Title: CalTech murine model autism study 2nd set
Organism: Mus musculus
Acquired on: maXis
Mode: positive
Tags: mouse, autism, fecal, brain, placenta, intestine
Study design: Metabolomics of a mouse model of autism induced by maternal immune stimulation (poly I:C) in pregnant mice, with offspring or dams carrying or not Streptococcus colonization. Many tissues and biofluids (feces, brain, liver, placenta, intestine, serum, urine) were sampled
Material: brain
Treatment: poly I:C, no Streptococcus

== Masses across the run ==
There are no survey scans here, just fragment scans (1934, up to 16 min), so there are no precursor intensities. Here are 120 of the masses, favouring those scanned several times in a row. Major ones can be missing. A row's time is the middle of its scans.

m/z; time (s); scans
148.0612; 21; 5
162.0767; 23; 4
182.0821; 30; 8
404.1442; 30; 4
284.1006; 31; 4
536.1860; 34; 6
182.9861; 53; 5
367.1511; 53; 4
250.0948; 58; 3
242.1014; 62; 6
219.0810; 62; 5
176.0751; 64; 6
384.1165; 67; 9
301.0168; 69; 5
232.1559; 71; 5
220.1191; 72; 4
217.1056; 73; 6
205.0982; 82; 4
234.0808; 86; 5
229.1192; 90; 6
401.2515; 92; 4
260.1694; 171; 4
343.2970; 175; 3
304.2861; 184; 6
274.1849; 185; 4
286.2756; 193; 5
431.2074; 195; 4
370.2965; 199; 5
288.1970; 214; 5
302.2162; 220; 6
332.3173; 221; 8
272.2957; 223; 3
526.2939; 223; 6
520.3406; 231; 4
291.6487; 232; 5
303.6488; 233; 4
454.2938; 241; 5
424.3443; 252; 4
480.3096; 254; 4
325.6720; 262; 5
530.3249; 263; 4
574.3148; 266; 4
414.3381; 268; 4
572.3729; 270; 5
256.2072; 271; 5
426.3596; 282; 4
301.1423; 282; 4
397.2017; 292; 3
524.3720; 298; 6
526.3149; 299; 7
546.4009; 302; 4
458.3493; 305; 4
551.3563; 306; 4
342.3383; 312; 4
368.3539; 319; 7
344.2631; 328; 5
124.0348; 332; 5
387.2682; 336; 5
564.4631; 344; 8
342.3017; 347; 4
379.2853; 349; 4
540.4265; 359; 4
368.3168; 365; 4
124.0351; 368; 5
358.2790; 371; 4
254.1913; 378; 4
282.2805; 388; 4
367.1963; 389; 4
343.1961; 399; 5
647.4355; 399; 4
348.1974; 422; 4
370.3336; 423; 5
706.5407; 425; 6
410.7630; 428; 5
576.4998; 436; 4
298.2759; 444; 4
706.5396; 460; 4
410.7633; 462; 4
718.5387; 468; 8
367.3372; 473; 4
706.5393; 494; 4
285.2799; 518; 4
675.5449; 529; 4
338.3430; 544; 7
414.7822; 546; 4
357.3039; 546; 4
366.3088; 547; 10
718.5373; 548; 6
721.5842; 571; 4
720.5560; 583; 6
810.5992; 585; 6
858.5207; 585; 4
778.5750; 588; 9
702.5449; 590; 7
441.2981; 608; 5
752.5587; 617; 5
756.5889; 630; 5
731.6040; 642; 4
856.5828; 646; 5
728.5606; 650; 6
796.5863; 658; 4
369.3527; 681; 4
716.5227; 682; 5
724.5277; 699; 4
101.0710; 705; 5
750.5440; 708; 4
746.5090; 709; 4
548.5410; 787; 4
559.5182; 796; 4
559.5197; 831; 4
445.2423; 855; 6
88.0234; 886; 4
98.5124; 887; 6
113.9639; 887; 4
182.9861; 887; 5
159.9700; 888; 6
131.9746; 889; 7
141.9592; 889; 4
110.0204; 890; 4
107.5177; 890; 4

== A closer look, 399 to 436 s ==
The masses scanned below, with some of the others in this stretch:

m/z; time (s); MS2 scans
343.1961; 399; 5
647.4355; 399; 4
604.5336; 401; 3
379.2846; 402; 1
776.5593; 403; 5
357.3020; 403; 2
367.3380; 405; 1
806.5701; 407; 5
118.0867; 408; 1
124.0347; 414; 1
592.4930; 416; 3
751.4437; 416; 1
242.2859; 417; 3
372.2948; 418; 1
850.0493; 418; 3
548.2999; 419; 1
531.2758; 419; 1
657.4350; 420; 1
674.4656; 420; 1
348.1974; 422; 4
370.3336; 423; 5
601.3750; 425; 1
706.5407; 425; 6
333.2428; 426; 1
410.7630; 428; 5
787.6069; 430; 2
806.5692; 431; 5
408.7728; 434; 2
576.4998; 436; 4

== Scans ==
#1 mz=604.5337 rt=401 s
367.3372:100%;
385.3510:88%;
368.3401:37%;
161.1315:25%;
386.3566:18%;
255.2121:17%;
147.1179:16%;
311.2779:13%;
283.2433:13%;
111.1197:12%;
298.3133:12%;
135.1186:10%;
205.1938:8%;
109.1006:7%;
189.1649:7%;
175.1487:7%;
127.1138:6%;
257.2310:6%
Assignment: By mass alone: 147.1179 C11H15+, 135.1186 C10H15+. Formula: undetermined. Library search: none.

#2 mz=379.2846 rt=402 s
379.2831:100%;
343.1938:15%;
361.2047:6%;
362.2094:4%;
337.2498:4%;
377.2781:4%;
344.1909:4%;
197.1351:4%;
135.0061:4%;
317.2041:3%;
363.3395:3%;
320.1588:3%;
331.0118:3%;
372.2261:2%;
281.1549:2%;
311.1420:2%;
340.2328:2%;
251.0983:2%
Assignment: Ion formula probably C21H40NaO4+. This ion alone may not settle the call.

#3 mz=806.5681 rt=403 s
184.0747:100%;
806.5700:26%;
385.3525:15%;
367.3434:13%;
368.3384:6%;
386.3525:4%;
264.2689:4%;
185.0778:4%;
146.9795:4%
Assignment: C46H81NO8P+; most likely C46H80NO8P as [M+H]+. No structure assigned. Likely class: Glycerophospholipids.
Assigned peaks:
806.5700 C46H81NO8P+ precursor
264.2689 C18H34N+
184.0747 C5H15NO4P+

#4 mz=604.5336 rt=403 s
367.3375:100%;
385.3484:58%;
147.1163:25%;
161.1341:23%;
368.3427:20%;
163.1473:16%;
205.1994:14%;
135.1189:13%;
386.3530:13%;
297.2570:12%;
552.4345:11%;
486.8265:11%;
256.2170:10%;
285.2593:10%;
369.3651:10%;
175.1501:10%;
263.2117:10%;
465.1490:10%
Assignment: Ion formula probably C38H70NO4+.

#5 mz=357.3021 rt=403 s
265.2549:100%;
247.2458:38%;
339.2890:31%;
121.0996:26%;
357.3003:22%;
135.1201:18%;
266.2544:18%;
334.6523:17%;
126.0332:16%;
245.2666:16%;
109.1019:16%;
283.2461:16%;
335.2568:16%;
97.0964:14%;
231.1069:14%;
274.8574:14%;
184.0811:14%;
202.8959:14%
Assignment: C21H41O4+; most likely C21H40O4 as [M+H]+. No structure assigned. Some main peaks are unassigned, so the spectrum may be mixed.

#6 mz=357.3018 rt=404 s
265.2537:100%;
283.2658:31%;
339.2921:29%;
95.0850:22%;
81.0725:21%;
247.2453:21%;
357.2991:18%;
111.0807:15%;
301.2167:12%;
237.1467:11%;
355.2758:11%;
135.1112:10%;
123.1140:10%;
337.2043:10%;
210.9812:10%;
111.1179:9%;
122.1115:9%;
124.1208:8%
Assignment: C21H41O4+; most likely C21H40O4 as [M+H]+. No structure assigned.
Assigned peaks:
357.2991 C21H41O4+ precursor
339.2921 C21H39O3+ loss of H2O
283.2658 C18H35O2+ loss of C3H6O2
265.2537 C18H33O+ loss of C3H8O3
111.1179 C8H15+
111.0807 C7H11O+
95.0850 C7H11+

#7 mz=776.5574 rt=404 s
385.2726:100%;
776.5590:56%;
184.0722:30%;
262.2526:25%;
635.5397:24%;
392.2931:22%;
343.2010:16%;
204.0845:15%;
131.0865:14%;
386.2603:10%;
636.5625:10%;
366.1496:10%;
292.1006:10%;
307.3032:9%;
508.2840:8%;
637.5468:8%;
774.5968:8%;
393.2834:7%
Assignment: Ion formula probably C45H79NO7P+. Likely class: Glycerophospholipids.
Assigned peaks:
776.5590 C45H79NO7P+ precursor
508.2840 C27H43NO6P+
393.2834 C27H37O2+
392.2931 C20H43NO4P+
307.3032 C21H39O+
262.2526 C18H32N+
131.0865 C10H11+

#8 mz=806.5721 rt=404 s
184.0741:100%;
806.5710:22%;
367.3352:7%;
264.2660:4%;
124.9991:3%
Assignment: C46H81NO8P+; most likely C46H80NO8P as [M+H]+. No structure assigned. Likely class: Glycerophospholipids.
Assigned peaks:
806.5710 C46H81NO8P+ precursor
367.3352 C27H43+
184.0741 C5H15NO4P+

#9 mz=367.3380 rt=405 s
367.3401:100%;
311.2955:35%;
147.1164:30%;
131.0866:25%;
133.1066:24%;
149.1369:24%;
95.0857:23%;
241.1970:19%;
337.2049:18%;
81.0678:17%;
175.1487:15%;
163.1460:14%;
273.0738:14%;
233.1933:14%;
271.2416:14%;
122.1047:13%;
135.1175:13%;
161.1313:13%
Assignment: Ion formula probably C27H43+. This scan alone may not settle the call. Some main peaks are unassigned, so the spectrum may be mixed.

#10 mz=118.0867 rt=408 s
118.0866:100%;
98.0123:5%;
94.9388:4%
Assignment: Ion formula probably C5H12NO2+. This scan alone may not settle the call.

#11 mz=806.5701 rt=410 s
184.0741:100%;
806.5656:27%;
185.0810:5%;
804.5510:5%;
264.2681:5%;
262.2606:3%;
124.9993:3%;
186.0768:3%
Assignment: C46H81NO8P+; most likely C46H80NO8P as [M+H]+. No structure assigned. Likely class: Glycerophospholipids.
Assigned peaks:
806.5656 C46H81NO8P+ precursor
264.2681 C18H34N+
185.0810 C9H13O4+
184.0741 C5H15NO4P+

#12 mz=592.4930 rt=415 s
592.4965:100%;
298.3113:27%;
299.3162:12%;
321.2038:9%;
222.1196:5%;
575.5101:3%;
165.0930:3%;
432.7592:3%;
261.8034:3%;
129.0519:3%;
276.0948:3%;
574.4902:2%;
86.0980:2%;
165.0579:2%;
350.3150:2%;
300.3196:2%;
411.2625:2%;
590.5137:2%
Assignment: By mass alone: 165.0930 C10H13O2+, 86.0980 C5H12N+. Formula: undetermined. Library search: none.

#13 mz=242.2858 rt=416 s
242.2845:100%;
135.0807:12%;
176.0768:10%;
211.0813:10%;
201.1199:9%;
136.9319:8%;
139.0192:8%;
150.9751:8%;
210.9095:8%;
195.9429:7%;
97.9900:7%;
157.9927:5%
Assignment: Ion formula probably C16H36N+.

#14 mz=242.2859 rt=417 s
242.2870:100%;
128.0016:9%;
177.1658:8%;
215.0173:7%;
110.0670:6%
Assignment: Ion formula probably C16H36N+.

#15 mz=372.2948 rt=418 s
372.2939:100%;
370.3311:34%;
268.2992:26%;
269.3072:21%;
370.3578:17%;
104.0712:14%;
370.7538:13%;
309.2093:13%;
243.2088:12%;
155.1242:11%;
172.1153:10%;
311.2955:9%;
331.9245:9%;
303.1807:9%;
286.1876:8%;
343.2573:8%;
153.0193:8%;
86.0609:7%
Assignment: By mass alone: 104.0712 C4H10NO2+, 86.0609 C4H8NO+. Formula: undetermined. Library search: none.

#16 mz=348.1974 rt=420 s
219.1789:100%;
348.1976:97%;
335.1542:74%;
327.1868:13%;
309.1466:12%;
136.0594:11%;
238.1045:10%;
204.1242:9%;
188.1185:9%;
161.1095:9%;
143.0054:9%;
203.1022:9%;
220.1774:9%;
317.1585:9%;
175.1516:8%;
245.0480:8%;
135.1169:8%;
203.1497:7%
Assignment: Formula: undetermined. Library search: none.

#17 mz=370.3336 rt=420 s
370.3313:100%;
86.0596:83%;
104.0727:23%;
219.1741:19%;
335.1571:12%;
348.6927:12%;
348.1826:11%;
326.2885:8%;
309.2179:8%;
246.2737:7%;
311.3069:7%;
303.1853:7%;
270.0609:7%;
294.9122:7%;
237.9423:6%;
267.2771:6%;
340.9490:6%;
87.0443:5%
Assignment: Ion formula C22H44NO3+; adduct and structure open.

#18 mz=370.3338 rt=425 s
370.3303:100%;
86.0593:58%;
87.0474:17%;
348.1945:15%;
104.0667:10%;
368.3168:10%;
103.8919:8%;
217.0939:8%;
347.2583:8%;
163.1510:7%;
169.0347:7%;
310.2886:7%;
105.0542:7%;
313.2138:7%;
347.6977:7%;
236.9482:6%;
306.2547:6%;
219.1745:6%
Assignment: Ion formula C22H44NO3+; adduct and structure open.

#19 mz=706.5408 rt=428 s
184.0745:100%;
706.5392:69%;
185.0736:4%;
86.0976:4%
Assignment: Level 3: PC 30:0 | C38H76NO8P | [M+H]+.
Assigned peaks:
706.5392 C38H77NO8P+ precursor
184.0745 C5H15NO4P+

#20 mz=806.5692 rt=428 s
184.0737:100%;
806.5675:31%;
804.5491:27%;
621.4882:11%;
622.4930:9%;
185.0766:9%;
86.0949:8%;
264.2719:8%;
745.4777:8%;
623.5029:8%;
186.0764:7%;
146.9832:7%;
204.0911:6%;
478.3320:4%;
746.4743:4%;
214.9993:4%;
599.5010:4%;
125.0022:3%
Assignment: C46H81NO8P+; most likely C46H80NO8P as [M+H]+. No structure assigned. Likely class: Glycerophospholipids.
Assigned peaks:
806.5675 C46H81NO8P+ precursor
184.0737 C5H15NO4P+

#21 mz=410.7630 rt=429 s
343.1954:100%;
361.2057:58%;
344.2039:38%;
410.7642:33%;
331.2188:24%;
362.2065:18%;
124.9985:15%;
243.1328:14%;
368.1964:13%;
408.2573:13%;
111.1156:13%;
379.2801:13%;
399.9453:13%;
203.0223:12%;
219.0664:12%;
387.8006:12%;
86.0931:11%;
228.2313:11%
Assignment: Formula: undetermined. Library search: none.

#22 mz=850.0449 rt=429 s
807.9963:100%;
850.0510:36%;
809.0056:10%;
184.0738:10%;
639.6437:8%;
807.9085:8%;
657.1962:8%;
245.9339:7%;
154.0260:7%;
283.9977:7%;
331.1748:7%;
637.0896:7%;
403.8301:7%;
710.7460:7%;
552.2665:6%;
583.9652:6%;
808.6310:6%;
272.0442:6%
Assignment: Losses from the precursor: C3H6 to 807.9963. Formula: undetermined. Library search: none.

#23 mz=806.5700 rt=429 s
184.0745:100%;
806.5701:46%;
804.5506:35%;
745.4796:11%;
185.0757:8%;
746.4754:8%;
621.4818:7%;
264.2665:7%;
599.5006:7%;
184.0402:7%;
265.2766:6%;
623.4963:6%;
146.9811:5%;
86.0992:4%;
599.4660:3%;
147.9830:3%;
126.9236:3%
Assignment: C46H81NO8P+; most likely C46H80NO8P as [M+H]+. No structure assigned. Likely class: Glycerophospholipids.
Assigned peaks:
806.5701 C46H81NO8P+ precursor
184.0745 C5H15NO4P+
184.0402 C11H6NO2+

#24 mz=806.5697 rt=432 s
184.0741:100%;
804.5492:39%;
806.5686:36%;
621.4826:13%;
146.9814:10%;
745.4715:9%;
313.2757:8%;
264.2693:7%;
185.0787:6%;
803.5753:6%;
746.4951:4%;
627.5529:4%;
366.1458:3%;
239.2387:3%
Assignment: C46H81NO8P+; most likely C46H80NO8P as [M+H]+. No structure assigned. Likely class: Glycerophospholipids.
Assigned peaks:
806.5686 C46H81NO8P+ precursor
621.4826 C40H63NO4+•
313.2757 C19H37O3+
264.2693 C18H34N+
184.0741 C5H15NO4P+

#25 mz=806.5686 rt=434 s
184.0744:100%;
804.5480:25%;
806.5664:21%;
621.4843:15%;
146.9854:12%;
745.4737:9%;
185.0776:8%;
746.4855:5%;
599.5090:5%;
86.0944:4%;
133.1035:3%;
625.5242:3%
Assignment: C46H81NO8P+; most likely C46H80NO8P as [M+H]+. No structure assigned. Likely class: Glycerophospholipids. This scan alone may not settle the call.
Assigned peaks:
806.5664 C46H81NO8P+ precursor
621.4843 C34H70O7P+ loss of C12H11NO
599.5090 C39H67O4+
184.0744 C5H15NO4P+
146.9854 C4H4O4P+

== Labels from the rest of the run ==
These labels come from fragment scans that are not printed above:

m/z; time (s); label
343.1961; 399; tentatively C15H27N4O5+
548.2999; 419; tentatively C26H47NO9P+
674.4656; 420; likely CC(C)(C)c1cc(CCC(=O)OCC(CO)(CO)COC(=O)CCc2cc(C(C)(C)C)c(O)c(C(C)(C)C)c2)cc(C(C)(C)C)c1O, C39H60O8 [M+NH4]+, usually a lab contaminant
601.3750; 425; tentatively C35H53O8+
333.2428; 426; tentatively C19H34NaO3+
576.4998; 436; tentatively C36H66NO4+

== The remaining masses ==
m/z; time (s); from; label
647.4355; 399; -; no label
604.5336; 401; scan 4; tentatively C38H70NO4+
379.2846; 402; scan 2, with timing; probably [M+Na]+ of the molecule that gives 357.3020 (C21H40O4)
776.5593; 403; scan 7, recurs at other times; tentatively C45H79NO7P+ (perhaps background, or a peak's tail)
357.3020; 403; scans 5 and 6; probably C21H40O4 [M+H]+ (the spectrum may be mixed)
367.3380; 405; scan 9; tentatively C27H43+ (the spectrum may be mixed)
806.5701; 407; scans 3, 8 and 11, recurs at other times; probably C46H80NO8P [M+H]+ (perhaps background, or a peak's tail)
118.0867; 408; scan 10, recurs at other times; tentatively C5H12NO2+ (perhaps background, or a peak's tail)
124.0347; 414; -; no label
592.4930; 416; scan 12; no label
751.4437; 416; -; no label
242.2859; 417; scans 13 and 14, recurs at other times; tentatively C16H36N+ (perhaps background, or a peak's tail)
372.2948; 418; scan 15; no label
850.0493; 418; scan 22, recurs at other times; no label (perhaps background, or a peak's tail)
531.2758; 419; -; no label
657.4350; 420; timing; probably [M+H]+ of the molecule that gives 674.4656 (C39H60O8), usually a lab contaminant
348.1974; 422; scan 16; no label
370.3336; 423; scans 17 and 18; probably C22H44NO3+
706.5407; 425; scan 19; PC 30:0, C38H76NO8P [M+H]+
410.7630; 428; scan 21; no label
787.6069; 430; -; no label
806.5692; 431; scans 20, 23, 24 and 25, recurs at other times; probably C46H80NO8P [M+H]+ (perhaps background, or a peak's tail)
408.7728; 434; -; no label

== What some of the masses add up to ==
- At 403 s, 2 masses probably come from one molecule, C21H40O4: 357.3020 [M+H]+ and 379.2846 [M+Na]+.
- At 420 s, 2 masses probably come from one molecule, likely CC(C)(C)c1cc(CCC(=O)OCC(CO)(CO)COC(=O)CCc2cc(C(C)(C)C)c(O)c(C(C)(C)C)c2)cc(C(C)(C)C)c1O (C39H60O8), usually a lab contaminant: 674.4656 [M+NH4]+ and 657.4350 [M+H]+.